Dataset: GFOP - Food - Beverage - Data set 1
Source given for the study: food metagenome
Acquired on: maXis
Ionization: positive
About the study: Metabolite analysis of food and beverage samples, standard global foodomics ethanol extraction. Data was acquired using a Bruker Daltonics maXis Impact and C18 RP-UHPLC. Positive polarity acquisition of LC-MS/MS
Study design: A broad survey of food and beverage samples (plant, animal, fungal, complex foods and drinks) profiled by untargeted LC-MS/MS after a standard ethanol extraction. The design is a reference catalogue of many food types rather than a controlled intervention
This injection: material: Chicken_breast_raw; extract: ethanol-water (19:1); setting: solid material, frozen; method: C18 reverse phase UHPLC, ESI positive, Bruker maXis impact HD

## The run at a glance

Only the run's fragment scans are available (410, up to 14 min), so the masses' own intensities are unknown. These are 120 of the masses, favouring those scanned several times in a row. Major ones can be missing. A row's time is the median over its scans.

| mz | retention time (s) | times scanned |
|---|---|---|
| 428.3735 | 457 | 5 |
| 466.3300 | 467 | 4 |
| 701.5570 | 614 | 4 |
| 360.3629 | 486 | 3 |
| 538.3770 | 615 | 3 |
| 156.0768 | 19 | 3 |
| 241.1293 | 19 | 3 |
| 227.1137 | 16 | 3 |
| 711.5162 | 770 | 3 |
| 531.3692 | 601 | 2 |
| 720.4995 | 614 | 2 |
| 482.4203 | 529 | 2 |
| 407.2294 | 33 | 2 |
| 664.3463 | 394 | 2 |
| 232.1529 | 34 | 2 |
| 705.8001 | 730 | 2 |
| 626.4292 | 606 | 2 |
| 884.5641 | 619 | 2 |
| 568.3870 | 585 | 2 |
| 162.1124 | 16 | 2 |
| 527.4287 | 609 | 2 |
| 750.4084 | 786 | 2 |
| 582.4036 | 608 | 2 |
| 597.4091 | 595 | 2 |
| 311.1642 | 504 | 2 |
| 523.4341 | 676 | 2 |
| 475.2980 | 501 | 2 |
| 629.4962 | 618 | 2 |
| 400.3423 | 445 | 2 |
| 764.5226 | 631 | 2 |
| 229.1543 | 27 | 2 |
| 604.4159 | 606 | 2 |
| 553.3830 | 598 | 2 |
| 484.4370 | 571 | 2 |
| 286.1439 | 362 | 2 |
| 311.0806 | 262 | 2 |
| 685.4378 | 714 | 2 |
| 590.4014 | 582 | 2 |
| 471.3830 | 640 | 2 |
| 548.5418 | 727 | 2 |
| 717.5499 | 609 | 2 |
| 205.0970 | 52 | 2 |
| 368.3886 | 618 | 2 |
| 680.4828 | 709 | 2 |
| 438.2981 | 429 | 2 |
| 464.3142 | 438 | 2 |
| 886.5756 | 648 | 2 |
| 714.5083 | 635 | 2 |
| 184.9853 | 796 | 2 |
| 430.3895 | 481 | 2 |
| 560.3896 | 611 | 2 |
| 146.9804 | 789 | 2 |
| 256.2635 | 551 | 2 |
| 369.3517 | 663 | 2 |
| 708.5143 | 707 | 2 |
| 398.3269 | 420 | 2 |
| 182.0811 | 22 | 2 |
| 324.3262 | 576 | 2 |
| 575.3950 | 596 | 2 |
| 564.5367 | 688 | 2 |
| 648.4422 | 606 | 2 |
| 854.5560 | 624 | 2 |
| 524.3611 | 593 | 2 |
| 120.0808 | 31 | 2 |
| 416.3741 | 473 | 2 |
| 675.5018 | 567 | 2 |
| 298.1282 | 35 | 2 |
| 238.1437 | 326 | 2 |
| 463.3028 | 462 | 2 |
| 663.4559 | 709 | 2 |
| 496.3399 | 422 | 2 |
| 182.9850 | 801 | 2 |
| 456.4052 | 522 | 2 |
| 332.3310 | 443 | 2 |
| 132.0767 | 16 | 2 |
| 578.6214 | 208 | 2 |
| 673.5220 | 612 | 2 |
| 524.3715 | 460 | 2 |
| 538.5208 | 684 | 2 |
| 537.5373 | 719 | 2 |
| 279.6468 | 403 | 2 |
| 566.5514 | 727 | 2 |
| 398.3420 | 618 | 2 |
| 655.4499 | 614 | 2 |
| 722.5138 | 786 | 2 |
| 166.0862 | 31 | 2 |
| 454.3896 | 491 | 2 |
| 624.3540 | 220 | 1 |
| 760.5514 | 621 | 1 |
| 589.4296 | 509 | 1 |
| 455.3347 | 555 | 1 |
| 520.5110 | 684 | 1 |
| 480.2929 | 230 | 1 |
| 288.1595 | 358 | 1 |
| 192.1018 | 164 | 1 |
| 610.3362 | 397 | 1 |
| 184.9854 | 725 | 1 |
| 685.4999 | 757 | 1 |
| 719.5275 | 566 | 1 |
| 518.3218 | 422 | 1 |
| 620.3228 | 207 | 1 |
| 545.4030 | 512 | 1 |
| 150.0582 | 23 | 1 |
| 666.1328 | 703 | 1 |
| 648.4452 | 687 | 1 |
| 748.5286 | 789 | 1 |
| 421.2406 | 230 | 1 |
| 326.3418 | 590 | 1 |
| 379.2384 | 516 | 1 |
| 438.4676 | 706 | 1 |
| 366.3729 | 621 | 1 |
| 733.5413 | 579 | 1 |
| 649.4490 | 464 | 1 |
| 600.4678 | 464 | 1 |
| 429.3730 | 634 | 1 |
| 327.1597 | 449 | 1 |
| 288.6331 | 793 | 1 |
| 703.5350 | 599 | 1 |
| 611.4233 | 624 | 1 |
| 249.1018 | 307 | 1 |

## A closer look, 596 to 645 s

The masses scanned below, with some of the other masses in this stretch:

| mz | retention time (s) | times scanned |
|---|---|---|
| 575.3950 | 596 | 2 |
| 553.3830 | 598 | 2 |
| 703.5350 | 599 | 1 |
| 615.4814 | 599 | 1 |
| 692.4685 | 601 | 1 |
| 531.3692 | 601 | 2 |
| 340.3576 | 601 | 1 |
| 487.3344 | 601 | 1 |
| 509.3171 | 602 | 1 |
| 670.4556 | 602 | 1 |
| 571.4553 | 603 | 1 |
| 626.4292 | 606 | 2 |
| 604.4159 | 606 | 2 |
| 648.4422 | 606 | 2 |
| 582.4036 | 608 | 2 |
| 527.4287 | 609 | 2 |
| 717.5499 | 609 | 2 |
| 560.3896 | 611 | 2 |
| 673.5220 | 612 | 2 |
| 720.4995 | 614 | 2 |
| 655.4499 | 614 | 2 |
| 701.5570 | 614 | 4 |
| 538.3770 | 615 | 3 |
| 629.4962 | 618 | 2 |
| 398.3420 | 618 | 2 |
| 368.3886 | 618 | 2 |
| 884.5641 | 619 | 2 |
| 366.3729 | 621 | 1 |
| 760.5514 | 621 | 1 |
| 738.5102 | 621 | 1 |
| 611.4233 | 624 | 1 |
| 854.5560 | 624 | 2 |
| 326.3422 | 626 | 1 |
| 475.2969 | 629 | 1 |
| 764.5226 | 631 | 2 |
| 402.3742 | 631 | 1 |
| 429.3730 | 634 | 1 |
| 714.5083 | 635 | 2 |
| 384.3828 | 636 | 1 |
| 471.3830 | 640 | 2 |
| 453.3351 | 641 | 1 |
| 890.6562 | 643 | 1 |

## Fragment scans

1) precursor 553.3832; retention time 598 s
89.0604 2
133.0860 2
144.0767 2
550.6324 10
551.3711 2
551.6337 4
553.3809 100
Low-mass fragments fit 144.0767 C5H10N3O2+, 89.0604 C4H9O2+.

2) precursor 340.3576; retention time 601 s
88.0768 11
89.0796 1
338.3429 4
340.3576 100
Tentative composition C22H46NO+.

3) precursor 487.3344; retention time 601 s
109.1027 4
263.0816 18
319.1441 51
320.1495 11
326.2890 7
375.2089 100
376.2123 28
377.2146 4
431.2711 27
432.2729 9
Likely formula C30H47O3P ([M+H]+, ion C30H48O3P+). Confidence 0.76. Class: Benzene and substituted derivatives. This scan alone may not settle the call.
Candidates for C30H47O3P [M+H]+, with the chance of each:
CCP(=O)(Oc1ccc(C(C)(C)C)cc1C(C)(C)C)Oc1ccc(C(C)(C)C)cc1C(C)(C)C (in silico), p=10%
bis(2,4-ditert-butylphenyl) ethyl phosphite, CCOP(Oc1ccc(C(C)(C)C)cc1C(C)(C)C)Oc1ccc(C(C)(C)C)cc1C(C)(C)C, p=4%
bis(2,4-ditert-butyl-6-methylphenyl) hydrogen phosphite, Cc1cc(C(C)(C)C)cc(C(C)(C)C)c1OP(O)Oc1c(C)cc(C(C)(C)C)cc1C(C)(C)C, p=3%
other, p=83%
Fragment ions:
431.2711 = C26H40O3P+ (C4H8 lost)
375.2089 = C22H32O3P+ (C8H16 lost)

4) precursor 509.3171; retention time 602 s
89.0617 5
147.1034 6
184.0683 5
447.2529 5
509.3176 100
Appears at about the same time as scan 3, and together they fit one molecule, C30H47O3P, as [M+H]+ there and [M+Na]+ here. The ion is then C30H47NaO3P+.

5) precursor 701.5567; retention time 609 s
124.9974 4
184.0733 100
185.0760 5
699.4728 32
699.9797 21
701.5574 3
[M+H]+ of SM 34:2;O2, C39H77N2O6P (rule-based lipid annotation).
Fragment ions:
701.5574 = C39H78N2O6P+ (precursor)
184.0733 = C5H15NO4P+

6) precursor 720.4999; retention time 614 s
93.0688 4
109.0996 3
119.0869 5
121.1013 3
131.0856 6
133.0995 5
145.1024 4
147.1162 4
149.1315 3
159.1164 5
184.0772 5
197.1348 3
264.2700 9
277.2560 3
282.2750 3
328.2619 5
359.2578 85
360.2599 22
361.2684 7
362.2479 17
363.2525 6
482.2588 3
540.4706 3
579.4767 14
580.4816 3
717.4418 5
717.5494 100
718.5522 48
Tentative composition C41H71NO7P+. This scan alone may not settle the call.

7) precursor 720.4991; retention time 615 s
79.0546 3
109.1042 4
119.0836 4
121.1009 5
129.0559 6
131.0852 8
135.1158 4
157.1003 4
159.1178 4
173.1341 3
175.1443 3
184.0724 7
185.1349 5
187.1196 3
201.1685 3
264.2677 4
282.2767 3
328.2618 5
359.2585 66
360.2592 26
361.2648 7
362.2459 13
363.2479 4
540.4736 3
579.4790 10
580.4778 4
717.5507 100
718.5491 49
Tentative composition C41H71NO7P+. This scan alone may not settle the call. Much of the strong signal is not assigned to this ion.

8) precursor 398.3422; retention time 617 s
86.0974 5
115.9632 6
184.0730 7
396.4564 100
Tentative composition C27H44NO+. Much of the strong signal is not assigned to this ion.

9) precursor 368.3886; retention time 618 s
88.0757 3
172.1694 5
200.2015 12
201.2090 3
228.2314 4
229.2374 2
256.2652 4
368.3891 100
Likely formula C24H49NO ([M+H]+, ion C24H50NO+). Confidence 0.97. Class: Fatty Acyls.
Candidates for C24H49NO [M+H]+, with the chance of each:
N-dodecyldodecanamide, CCCCCCCCCCCCNC(=O)CCCCCCCCCCC, p=18%
N-tetradecyldecanamide, CCCCCCCCCCCCCCNC(=O)CCCCCCCCC, p=17%
N-octylhexadecanamide, CCCCCCCCCCCCCCCC(=O)NCCCCCCCC, p=7%
other, p=58%
Fragment ions:
368.3891 = C24H50NO+ (precursor)
256.2652 = C16H34NO+ (C8H16 lost)
228.2314 = C14H30NO+ (C10H20 lost)
200.2015 = C12H26NO+ (C12H24 lost)
172.1694 = C10H22NO+ (C14H28 lost)
88.0757 = C4H10NO+

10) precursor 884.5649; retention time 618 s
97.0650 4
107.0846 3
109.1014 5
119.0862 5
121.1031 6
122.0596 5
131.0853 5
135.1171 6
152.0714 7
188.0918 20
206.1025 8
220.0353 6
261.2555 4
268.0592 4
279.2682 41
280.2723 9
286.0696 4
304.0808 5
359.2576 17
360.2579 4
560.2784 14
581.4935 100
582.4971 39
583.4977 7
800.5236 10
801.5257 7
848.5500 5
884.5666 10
Likely formula C47H82NO12P ([M+H]+, ion C47H83NO12P+). Confidence 0.78.
Candidates for C47H82NO12P [M+H]+, with the chance of each:
CCC=CCC=CCC=CCC=CCC=CCCCC(=O)OC(COC=CCCCCCCCCCCCCCC)COP(=O)(O)OCCNCC1(O)OCC(O)C(O)C1O (in silico), p=17%
other, p=83%
Fragment ions:
884.5666 = C47H83NO12P+ (precursor)
801.5257 = C43H78O11P+ (C4H5NO lost)
800.5236 = C46H75NO8P+
359.2576 = C23H35O3+
279.2682 = C19H35O+
268.0592 = C8H15NO7P+
206.1025 = C8H16NO5+
188.0918 = C8H14NO4+
152.0714 = C8H10NO2+
135.1171 = C10H15+
131.0853 = C10H11+
122.0596 = C7H8NO+
119.0862 = C9H11+
109.1014 = C8H13+

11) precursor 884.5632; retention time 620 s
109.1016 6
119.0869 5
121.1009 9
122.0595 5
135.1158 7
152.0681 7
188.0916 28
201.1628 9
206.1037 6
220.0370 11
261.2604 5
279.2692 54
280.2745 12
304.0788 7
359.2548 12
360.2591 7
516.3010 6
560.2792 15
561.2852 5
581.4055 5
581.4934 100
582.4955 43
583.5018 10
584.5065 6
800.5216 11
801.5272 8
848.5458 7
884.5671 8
Likely formula C47H82NO12P ([M+H]+, ion C47H83NO12P+). Confidence 0.77.
Candidates for C47H82NO12P [M+H]+, with the chance of each:
CCC=CCC=CCC=CCC=CCC=CCCCC(=O)OC(COC=CCCCCCCCCCCCCCC)COP(=O)(O)OCCNCC1(O)OCC(O)C(O)C1O (in silico), p=17%
other, p=83%
Fragment ions:
884.5671 = C47H83NO12P+ (precursor)
848.5458 = C47H79NO10P+ (2 H2O lost)
801.5272 = C43H78O11P+ (C4H5NO lost)
800.5216 = C46H75NO8P+
584.5065 = C38H66NO3+
581.4055 = C33H57O8+
304.0788 = C8H19NO9P+
279.2692 = C19H35O+
220.0370 = C7H11NO5P+
188.0916 = C8H14NO4+
122.0595 = C7H8NO+
121.1009 = C9H13+
109.1016 = C8H13+

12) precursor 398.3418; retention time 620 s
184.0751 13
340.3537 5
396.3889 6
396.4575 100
Tentative composition C27H44NO+. Much of the strong signal is not assigned to this ion.

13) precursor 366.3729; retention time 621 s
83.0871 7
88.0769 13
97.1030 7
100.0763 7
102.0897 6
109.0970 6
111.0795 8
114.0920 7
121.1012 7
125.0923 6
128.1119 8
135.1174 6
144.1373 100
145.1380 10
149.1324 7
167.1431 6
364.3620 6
Ion formula C24H48NO+; adduct and structure open. This scan alone may not settle the call.

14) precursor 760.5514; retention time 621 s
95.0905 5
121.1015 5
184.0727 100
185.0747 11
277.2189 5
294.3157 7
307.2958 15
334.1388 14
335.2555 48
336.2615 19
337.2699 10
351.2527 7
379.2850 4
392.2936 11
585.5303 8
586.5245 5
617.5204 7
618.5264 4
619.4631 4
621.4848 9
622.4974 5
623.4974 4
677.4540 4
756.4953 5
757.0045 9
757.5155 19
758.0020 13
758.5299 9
Tentative composition C41H79NO9P+. This scan alone may not settle the call.

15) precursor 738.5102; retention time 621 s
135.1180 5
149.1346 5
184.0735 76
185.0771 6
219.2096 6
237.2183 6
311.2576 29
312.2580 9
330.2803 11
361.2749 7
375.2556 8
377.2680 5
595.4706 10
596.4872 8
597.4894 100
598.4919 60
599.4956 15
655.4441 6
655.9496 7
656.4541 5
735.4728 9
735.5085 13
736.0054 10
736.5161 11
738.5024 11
Ion formula C41H73NO8P+; adduct and structure open. Confidence 1.00. Class: Glycerophospholipids.
Fragment ions:
738.5024 = C41H73NO8P+ (precursor)
597.4894 = C39H65O4+ (C2H8NO4P lost)
377.2680 = C23H37O4+
361.2749 = C23H37O3+
330.2803 = C22H36NO+
311.2576 = C19H35O3+
184.0735 = C5H15NO4P+

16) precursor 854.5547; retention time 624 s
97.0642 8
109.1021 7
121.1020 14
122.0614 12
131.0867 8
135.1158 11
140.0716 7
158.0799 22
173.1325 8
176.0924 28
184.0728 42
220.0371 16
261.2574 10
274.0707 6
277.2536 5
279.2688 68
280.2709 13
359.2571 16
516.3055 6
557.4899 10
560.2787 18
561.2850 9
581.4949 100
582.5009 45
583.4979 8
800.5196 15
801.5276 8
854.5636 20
Low-mass fragments fit 173.1325 C13H17+, 140.0716 C7H10NO2+, 121.1020 C9H13+, 109.1021 C8H13+.

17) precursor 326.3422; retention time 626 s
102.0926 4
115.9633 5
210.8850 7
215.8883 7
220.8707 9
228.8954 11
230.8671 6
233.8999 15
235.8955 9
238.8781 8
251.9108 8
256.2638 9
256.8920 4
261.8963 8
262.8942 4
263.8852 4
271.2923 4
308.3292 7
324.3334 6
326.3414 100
Tentative composition C21H44NO+. This scan alone may not settle the call.

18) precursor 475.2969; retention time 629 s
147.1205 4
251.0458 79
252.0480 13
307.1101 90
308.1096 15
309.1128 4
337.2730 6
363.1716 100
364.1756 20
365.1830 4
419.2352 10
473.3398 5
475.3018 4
Likely formula C28H43O4P ([M+H]+, ion C28H44O4P+). Confidence 0.90. Class: Organic phosphoric acids and derivatives.
Fragment ions:
475.3018 = C28H44O4P+ (precursor)
419.2352 = C24H36O4P+ (C4H8 lost)
363.1716 = C20H28O4P+ (C8H16 lost)
307.1101 = C16H20O4P+ (C12H24 lost)
251.0458 = C12H12O4P+

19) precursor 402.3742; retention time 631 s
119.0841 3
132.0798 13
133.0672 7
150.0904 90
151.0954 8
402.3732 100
Tentative composition C27H48NO+. This scan alone may not settle the call.

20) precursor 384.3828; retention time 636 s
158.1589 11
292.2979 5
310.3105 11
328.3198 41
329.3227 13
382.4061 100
Tentative composition C24H50NO2+. Much of the strong signal is not assigned to this ion.

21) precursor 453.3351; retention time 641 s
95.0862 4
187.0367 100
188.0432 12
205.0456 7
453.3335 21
Tentative composition C28H46NaO3+. Confidence 0.58.
Candidates for C28H46O3 [M+Na]+, with the chance of each:
Cc1c(O)cc2c(c1C=O)OC(C)(CCCC(C)CCCC(C)CCCC(C)C)CC2, p=11%
Cc1cc(O)c(C=O)c2c1OC(C)(CCCC(C)CCCC(C)CCCC(C)C)CC2, p=10%
CC(=O)c1c(O)ccc2c1OC(C)(CCCC(C)CCCC(C)CCCC(C)C)CC2, p=6%
CC(=O)c1cc2c(cc1O)OC(C)(CCCC(C)CCCC(C)CCCC(C)C)CC2, p=4%
other, p=69%
Fragment ions:
453.3335 = C28H46NaO3+ (precursor)
187.0367 = C9H8NaO3+
95.0862 = C7H11+

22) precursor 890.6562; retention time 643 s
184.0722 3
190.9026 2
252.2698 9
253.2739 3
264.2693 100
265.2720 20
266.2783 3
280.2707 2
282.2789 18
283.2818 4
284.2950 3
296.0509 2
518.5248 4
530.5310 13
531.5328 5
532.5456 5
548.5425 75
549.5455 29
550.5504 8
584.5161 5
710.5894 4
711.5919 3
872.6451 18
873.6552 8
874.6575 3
Likely formula C48H91NO13 ([M+H]+, ion C48H92NO13+). Confidence 0.99. Class: Sphingolipids.
Fragment ions:
872.6451 = C48H90NO12+ (H2O lost)
548.5425 = C36H70NO2+
532.5456 = C36H70NO+
530.5310 = C36H68NO+
282.2789 = C18H36NO+
264.2693 = C18H34N+
252.2698 = C17H34N+

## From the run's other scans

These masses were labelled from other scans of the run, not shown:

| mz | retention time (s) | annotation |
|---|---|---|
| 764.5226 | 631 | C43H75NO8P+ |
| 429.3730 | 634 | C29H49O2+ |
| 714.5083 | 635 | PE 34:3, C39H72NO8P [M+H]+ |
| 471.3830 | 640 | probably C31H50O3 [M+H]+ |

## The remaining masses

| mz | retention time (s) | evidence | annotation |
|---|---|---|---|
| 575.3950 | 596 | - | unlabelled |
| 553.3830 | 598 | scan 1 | unlabelled |
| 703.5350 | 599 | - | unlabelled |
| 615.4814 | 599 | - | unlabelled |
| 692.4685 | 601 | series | likely an ethoxylated polymer, in a series with steps of C2H4O |
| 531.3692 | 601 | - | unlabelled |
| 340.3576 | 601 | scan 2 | tentatively C22H46NO+ |
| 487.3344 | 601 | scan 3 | probably C30H47O3P [M+H]+ |
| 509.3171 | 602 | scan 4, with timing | probably [M+Na]+ of the molecule that gives 487.3344 (C30H47O3P) |
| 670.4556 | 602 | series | likely an ethoxylated polymer, in a series with steps of C2H4O |
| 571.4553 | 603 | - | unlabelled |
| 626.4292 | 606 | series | likely an ethoxylated polymer, in a series with steps of C2H4O |
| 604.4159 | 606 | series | likely an ethoxylated polymer, in a series with steps of C2H4O |
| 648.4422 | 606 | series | likely an ethoxylated polymer, in a series with steps of C2H4O |
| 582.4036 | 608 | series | likely an ethoxylated polymer, in a series with steps of C2H4O |
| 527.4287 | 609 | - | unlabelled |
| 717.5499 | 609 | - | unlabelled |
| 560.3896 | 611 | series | likely an ethoxylated polymer, in a series with steps of C2H4O |
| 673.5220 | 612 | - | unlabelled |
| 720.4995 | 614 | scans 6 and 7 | tentatively C41H71NO7P+ |
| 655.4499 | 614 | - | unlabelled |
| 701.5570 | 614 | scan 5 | SM 34:2;O2, C39H77N2O6P [M+H]+ |
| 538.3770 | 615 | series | likely an ethoxylated polymer, in a series with steps of C2H4O |
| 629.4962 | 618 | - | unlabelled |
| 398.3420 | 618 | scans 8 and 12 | tentatively C27H44NO+ (the spectrum may be mixed) |
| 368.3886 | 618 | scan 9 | probably C24H49NO [M+H]+ |
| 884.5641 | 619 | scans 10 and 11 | probably C47H82NO12P [M+H]+ |
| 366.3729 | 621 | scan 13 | probably C24H48NO+ |
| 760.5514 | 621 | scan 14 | tentatively C41H79NO9P+ |
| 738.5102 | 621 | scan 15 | C41H73NO8P+ |
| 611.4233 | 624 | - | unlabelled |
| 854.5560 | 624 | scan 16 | unlabelled |
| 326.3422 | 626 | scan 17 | tentatively C21H44NO+ |
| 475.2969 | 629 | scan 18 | probably C28H43O4P [M+H]+ |
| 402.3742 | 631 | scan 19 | tentatively C27H48NO+ |
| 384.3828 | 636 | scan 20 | tentatively C24H50NO2+ (the spectrum may be mixed) |
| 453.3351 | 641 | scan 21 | tentatively C28H46NaO3+ |
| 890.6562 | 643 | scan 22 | probably C48H91NO13 [M+H]+ |

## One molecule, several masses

- At 601 s, 2 masses probably come from one molecule, C30H47O3P: 487.3344 [M+H]+ and 509.3171 [M+Na]+.